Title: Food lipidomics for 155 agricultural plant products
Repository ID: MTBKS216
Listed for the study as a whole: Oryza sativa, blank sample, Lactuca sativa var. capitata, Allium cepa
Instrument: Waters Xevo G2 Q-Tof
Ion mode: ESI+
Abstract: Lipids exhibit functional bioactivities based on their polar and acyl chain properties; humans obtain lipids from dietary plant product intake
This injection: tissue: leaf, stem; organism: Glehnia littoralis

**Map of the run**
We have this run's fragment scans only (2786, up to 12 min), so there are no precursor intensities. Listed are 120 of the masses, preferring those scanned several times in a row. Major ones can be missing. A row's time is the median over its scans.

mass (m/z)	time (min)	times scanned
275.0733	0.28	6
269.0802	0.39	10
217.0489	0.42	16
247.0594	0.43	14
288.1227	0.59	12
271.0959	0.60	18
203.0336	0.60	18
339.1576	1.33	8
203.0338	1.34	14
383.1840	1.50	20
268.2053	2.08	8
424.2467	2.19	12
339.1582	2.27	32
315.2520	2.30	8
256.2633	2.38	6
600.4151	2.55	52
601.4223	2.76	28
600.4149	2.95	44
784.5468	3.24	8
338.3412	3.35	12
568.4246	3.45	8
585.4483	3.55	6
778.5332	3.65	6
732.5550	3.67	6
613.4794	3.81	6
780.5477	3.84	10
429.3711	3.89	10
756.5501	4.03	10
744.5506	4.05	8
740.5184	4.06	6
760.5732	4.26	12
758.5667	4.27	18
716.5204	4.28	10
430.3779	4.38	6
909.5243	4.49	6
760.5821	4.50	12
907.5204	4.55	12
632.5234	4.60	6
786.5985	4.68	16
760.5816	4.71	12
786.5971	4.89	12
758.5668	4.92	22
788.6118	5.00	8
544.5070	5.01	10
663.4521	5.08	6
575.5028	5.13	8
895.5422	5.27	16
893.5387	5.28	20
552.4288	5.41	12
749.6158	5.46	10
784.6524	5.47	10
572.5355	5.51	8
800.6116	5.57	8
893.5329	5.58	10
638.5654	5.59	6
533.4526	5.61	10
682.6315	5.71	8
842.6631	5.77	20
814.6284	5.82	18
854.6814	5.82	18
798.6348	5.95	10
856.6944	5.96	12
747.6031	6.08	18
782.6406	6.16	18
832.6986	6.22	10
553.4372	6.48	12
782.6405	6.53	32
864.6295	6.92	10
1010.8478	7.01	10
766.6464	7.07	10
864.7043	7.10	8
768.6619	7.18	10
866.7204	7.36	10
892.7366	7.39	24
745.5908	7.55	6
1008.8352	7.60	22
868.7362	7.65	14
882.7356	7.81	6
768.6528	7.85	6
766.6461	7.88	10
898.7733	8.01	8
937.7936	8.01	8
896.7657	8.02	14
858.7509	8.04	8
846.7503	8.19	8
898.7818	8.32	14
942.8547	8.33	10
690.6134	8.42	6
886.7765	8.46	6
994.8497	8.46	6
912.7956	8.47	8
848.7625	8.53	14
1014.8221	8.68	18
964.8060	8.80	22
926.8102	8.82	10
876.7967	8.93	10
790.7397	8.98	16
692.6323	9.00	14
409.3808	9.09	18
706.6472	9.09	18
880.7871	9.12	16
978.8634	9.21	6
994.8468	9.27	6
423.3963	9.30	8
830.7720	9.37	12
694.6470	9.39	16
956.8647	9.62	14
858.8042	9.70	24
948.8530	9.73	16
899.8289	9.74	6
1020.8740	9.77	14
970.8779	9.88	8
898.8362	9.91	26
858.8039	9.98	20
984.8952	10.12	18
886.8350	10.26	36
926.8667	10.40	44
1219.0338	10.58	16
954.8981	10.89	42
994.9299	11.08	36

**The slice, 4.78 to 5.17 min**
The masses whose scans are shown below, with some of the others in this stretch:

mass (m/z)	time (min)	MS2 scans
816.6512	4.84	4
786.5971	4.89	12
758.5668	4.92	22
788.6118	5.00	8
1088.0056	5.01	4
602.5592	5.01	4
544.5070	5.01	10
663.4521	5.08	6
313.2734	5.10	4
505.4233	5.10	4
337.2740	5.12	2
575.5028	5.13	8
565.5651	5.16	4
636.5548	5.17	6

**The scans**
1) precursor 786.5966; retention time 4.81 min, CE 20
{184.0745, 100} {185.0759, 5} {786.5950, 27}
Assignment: Ion formula probably C44H85NO8P+. (p = 0.86) Class: Glycerophospholipids.

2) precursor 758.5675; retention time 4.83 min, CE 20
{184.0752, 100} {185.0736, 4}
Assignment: Ion C42H81NO8P+, likely [M+H]+ of C42H80NO8P; structure open. (p = 0.84). Class: Glycerophospholipids.
Annotated peaks: 184.0752 C12H10NO+

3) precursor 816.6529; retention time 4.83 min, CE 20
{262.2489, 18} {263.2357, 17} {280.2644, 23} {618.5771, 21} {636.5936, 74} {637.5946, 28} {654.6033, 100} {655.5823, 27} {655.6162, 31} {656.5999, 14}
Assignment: Tentatively the lipid HexCer 40:1;O4 (C46H89NO10, [M+H]+). (p = 0.52).
Annotated peaks: 263.2357 C18H31O+ | 280.2644 C18H34NO+ | 618.5771 C40H76NO3+ (loss of C6H14O7) | 636.5936 C40H78NO4+ (loss of C6H12O6) | 654.6033 C40H80NO5+ (loss of C6H10O5) | 655.5823 C40H79O6+ (loss of C6H11NO4) | 656.5999 C43H78NO3+

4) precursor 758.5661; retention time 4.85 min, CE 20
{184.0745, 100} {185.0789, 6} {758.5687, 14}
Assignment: Ion C42H81NO8P+, likely [M+H]+ of C42H80NO8P; structure open. (p = 0.90) Class: Glycerophospholipids.

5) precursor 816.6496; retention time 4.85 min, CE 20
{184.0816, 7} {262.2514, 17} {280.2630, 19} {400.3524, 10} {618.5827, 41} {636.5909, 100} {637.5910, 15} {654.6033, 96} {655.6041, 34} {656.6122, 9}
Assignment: Likely the lipid HexCer 40:1;O4 (C46H89NO10, [M+H]+). (p = 0.89).
Annotated peaks: 184.0816 C5H14NO6+ | 262.2514 C18H32N+ | 280.2630 C18H34NO+ | 618.5827 C40H76NO3+ (loss of C6H14O7) | 636.5909 C40H78NO4+ (loss of C6H12O6) | 637.5910 C44H77O2+ | 654.6033 C40H80NO5+ (loss of C6H10O5)

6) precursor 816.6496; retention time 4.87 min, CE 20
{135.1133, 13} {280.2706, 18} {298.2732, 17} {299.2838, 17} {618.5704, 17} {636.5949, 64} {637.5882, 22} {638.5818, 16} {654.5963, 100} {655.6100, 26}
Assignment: Ion formula probably C46H90NO10+. (p = 0.58).
Annotated peaks: 298.2732 C18H36NO2+ | 618.5704 C36H76NO6+ (loss of C10H14O4) | 636.5949 C40H78NO4+ (loss of C6H12O6) | 637.5882 C44H77O2+ | 654.5963 C44H78O3+•

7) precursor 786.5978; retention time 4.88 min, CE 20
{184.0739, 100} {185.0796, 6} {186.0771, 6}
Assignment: Ion formula probably C44H85NO8P+. (p = 0.86). Class: Glycerophospholipids.
Annotated peaks: 184.0739 C5H15NO4P+

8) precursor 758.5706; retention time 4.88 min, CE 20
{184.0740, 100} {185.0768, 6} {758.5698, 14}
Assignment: Ion formula probably C42H81NO8P+. (p = 0.87). Class: Glycerophospholipids.
Annotated peaks: 184.0740 C5H15NO4P+ | 758.5698 precursor

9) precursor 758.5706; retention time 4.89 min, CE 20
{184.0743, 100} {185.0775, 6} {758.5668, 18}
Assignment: Ion formula probably C42H81NO8P+. (p = 0.63)

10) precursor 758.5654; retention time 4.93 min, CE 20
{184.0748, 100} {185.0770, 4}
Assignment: Tentatively the lipid PC 34:2 (C42H80NO8P, [M+H]+). (p = 0.54).
Annotated peaks: 184.0748 C12H10NO+

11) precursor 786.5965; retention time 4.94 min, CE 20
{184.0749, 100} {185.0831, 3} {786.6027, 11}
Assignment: Ion formula probably C44H85NO8P+. (p = 0.88). Class: Glycerophospholipids.
Annotated peaks: 184.0749 C12H10NO+ | 786.6027 precursor

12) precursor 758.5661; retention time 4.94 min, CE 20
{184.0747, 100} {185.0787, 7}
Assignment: Tentatively the lipid PC 34:2 (C42H80NO8P, [M+H]+). (p = 0.54).
Annotated peaks: 184.0747 C12H10NO+

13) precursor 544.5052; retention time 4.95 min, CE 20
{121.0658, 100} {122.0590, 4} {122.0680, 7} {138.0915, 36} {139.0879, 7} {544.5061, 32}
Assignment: Composition C36H66NO2+; not identified further. This scan alone may not settle the call.

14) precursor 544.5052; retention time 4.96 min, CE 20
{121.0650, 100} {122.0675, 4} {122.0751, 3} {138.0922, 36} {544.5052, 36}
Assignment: [M+H]+ of C36H65NO2; a weak lead is N-[2-(4-hydroxyphenyl)ethyl]octacosanamide, CCCCCCCCCCCCCCCCCCCCCCCCCCCC(=O)NCCc1ccc(O)cc1 or something close to it. (p = 0.56). Class: Phenols.
Annotated peaks: 121.0650 C8H9O+ | 138.0922 C8H12NO+ | 544.5052 precursor

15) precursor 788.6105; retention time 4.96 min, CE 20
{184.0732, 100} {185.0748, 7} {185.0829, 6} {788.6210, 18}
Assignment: Ion C44H87NO8P+, likely [M+H]+ of C44H86NO8P; structure open. (p = 0.88). Class: Glycerophospholipids. This scan alone may not settle the call.
Annotated peaks: 184.0732 C5H15NO4P+ | 788.6210 precursor

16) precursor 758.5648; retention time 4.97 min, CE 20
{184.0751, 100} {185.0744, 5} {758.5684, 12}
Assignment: Ion C42H81NO8P+, likely [M+H]+ of C42H80NO8P; structure open. (p = 0.94). Class: Glycerophospholipids.
Annotated peaks: 184.0751 C12H10NO+ | 758.5684 precursor

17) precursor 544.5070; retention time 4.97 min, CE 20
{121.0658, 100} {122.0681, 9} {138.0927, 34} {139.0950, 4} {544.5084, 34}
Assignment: Composition C36H66NO2+; not identified further. This scan alone may not settle the call.

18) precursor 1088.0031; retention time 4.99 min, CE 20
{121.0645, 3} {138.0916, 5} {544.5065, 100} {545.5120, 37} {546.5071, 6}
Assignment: Appears at about the same time as scan 14, and together they fit one molecule, C36H65NO2, as [M+H]+ there and [2M+H]+ here. The ion is then C72H131N2O4+.

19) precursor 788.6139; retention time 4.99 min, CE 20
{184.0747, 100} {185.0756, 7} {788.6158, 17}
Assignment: Ion C44H87NO8P+, likely [M+H]+ of C44H86NO8P; structure open. (p = 0.91). Class: Glycerophospholipids. This scan alone may not settle the call.
Annotated peaks: 184.0747 C12H10NO+ | 788.6158 precursor

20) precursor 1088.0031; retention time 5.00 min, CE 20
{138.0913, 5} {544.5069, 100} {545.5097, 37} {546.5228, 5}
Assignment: Appears at about the same time as scan 14, and together they fit one molecule, C36H65NO2, as [M+H]+ there and [2M+H]+ here. So this ion is probably C72H131N2O4+.

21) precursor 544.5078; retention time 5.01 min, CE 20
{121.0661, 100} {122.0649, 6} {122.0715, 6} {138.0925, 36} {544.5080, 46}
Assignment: Composition C36H66NO2+; not identified further. This scan alone may not settle the call.

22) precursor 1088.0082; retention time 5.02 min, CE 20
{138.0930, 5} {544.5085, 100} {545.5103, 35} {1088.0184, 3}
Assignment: Appears at about the same time as scan 14, and together they fit one molecule, C36H65NO2, as [M+H]+ there and [2M+H]+ here. So this ion is probably C72H131N2O4+.

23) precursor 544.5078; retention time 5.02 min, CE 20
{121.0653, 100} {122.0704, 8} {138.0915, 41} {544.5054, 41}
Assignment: [M+H]+ of C36H65NO2; a weak lead is N-[2-(4-hydroxyphenyl)ethyl]octacosanamide, CCCCCCCCCCCCCCCCCCCCCCCCCCCC(=O)NCCc1ccc(O)cc1 or something close to it. (p = 0.56). Class: Phenols.
Annotated peaks: 121.0653 C8H9O+ | 138.0915 C8H12NO+ | 544.5054 precursor

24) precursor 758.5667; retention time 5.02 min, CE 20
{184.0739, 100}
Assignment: Ion C42H81NO8P+, likely [M+H]+ of C42H80NO8P; structure open. (p = 0.90). Class: Glycerophospholipids.
Annotated peaks: 184.0739 C5H15NO4P+

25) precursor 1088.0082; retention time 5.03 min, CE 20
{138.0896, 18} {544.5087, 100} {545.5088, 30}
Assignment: Comes out with scan 14, and together they fit one molecule, C36H65NO2, as [M+H]+ there and [2M+H]+ here. The ion is then C72H131N2O4+.

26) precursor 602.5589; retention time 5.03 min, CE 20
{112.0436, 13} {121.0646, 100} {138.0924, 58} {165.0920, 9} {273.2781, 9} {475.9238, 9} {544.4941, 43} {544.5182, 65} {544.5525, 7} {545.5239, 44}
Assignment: Fragments with one fitting formula: 165.0920 C10H13O2+.

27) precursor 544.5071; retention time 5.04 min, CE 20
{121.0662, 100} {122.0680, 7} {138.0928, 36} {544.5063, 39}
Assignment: Composition C36H66NO2+; not identified further. This scan alone may not settle the call.

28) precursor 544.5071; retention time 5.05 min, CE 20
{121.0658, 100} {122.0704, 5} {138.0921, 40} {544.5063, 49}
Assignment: [M+H]+ of C36H65NO2; a weak lead is N-[2-(4-hydroxyphenyl)ethyl]octacosanamide, CCCCCCCCCCCCCCCCCCCCCCCCCCCC(=O)NCCc1ccc(O)cc1 or something close to it. (p = 0.56). Class: Phenols.
Annotated peaks: 121.0658 C8H9O+ | 138.0921 C8H12NO+ | 544.5063 precursor

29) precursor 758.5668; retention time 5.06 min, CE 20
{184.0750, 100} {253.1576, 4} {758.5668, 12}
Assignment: Tentatively the lipid PC 34:2 (C42H80NO8P, [M+H]+). (p = 0.54).
Annotated peaks: 184.0750 C12H10NO+ | 758.5668 precursor

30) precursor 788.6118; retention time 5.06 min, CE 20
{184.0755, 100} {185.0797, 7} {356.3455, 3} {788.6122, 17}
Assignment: Likely the lipid PC 36:1 (C44H86NO8P, [M+H]+). (p = 0.85).
Annotated peaks: 184.0755 C12H10NO+ | 788.6122 precursor

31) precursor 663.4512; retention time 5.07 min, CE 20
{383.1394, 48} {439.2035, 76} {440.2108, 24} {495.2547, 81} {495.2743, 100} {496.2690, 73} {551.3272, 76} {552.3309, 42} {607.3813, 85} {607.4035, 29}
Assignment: Composition C42H64O4P+; not identified further.

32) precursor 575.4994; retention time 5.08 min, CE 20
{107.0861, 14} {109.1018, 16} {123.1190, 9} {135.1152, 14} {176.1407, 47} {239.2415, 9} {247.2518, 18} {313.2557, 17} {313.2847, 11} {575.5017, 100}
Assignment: Ion formula probably C37H67O4+. This scan alone may not settle the call.

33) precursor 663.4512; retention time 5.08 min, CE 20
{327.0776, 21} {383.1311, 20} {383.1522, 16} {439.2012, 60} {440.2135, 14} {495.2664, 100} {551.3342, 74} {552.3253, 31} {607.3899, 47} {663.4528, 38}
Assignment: Likely Tris(2,4-di-tert-butylphenyl)phosphate, CC(C)(C)c1ccc(OP(=O)(Oc2ccc(C(C)(C)C)cc2C(C)(C)C)Oc2ccc(C(C)(C)C)cc2C(C)(C)C)c(C(C)(C)C)c1 (C42H63O4P, [M+H]+). (p = 0.80). Class: Organic phosphoric acids and derivatives.
Annotated peaks: 327.0776 C18H16O4P+ | 439.2012 C26H32O4P+ | 440.2135 C26H33O4P+• | 495.2664 C30H40O4P+ (loss of C12H24) | 607.3899 C38H56O4P+ (loss of C4H8) | 663.4528 precursor
Candidates for C42H63O4P [M+H]+, with the chance of each: Tris(2,4-di-tert-butylphenyl)phosphate, CC(C)(C)c1ccc(OP(=O)(Oc2ccc(C(C)(C)C)cc2C(C)(C)C)Oc2ccc(C(C)(C)C)cc2C(C)(C)C)c(C(C)(C)C)c1: 80% | none of these: 20%

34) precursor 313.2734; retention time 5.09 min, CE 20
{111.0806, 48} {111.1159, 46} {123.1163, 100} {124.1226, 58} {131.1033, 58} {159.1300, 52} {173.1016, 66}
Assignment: Composition C19H37O3+; not identified further. May be an in-source fragment. Some main peaks are unassigned, so the spectrum may be mixed.

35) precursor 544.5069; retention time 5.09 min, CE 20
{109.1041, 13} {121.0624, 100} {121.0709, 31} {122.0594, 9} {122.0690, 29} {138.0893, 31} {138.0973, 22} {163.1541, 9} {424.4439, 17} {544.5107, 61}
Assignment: Composition C36H66NO2+; not identified further. This scan alone may not settle the call. Some main peaks are unassigned, so the spectrum may be mixed.

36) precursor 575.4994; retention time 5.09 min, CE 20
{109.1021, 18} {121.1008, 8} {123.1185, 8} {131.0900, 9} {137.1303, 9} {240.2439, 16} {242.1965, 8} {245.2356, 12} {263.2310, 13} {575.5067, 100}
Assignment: Ion formula probably C37H67O4+. This scan alone may not settle the call.

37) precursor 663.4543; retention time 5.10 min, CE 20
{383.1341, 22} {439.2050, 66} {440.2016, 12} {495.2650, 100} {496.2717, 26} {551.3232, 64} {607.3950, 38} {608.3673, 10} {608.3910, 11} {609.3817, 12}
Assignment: Likely Tris(2,4-di-tert-butylphenyl)phosphate, CC(C)(C)c1ccc(OP(=O)(Oc2ccc(C(C)(C)C)cc2C(C)(C)C)Oc2ccc(C(C)(C)C)cc2C(C)(C)C)c(C(C)(C)C)c1 or a close isomer (C42H63O4P, [M+H]+). This scan alone may not settle the call. (p = 0.72).
Annotated peaks: 439.2050 C26H32O4P+ | 495.2650 C30H40O4P+ (loss of C12H24) | 496.2717 C30H41O4P+•
Candidates for C42H63O4P [M+H]+, with the chance of each: Tris(2,4-di-tert-butylphenyl)phosphate, CC(C)(C)c1ccc(OP(=O)(Oc2ccc(C(C)(C)C)cc2C(C)(C)C)Oc2ccc(C(C)(C)C)cc2C(C)(C)C)c(C(C)(C)C)c1: 26% | tris(2,6-ditert-butylphenyl) phosphate, CC(C)(C)c1cccc(C(C)(C)C)c1OP(=O)(Oc1c(C(C)(C)C)cccc1C(C)(C)C)Oc1c(C(C)(C)C)cccc1C(C)(C)C: 3% | none of these: 71%

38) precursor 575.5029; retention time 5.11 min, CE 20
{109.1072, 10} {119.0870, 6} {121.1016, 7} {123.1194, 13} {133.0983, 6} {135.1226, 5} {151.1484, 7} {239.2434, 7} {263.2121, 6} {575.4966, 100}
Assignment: Fragments with one fitting formula: 151.1484 C11H19+.

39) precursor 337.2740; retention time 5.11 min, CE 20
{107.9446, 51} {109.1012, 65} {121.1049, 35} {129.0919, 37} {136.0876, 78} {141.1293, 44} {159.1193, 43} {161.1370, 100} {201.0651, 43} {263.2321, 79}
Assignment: Ion formula probably C21H37O3+. May be an in-source fragment. Some main peaks are unassigned, so the spectrum may be mixed.

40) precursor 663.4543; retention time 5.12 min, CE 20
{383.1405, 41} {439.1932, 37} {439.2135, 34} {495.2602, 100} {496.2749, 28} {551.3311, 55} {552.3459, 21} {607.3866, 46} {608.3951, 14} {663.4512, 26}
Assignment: Composition C42H64O4P+; not identified further. This scan alone may not settle the call.

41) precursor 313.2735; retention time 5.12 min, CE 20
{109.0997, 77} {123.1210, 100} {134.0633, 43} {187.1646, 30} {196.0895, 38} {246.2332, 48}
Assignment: Composition C19H37O3+; not identified further. May be an in-source fragment. Some main peaks are unassigned, so the spectrum may be mixed.

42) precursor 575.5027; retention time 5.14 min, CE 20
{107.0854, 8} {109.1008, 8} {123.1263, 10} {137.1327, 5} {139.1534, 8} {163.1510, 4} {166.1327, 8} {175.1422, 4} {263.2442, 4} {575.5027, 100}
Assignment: Ion formula probably C37H67O4+. This scan alone may not settle the call.

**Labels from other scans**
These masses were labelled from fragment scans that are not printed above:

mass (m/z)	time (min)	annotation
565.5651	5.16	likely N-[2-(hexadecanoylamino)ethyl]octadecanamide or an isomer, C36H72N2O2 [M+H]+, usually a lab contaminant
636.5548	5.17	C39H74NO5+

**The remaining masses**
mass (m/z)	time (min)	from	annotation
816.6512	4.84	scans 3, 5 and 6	likely HexCer 40:1;O4, C46H89NO10 [M+H]+
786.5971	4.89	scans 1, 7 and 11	tentatively C44H85NO8P+
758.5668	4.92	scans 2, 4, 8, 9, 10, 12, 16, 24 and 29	tentatively PC 34:2, C42H80NO8P [M+H]+
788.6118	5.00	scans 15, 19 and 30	likely PC 36:1, C44H86NO8P [M+H]+
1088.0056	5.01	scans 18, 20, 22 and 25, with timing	probably [2M+H]+ of the molecule that gives 544.5070 (tentatively N-[2-(4-hydroxyphenyl)ethyl]octacosanamide or an isomer)
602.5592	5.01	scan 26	unknown
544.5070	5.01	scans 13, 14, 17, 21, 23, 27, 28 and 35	tentatively N-[2-(4-hydroxyphenyl)ethyl]octacosanamide or an isomer, C36H65NO2 [M+H]+
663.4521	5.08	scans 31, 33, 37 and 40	likely Tris(2,4-di-tert-butylphenyl)phosphate, C42H63O4P [M+H]+, usually a lab contaminant
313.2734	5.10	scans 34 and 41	probably C19H37O3+ (the spectrum may be mixed)
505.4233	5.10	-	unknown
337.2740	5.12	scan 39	tentatively C21H37O3+ (the spectrum may be mixed)
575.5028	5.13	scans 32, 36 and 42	tentatively C37H67O4+

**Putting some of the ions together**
- At 5.01 min, 2 masses probably come from one molecule, tentatively N-[2-(4-hydroxyphenyl)ethyl]octacosanamide or an isomer (C36H65NO2): 544.5070 [M+H]+ and 1088.0056 [2M+H]+.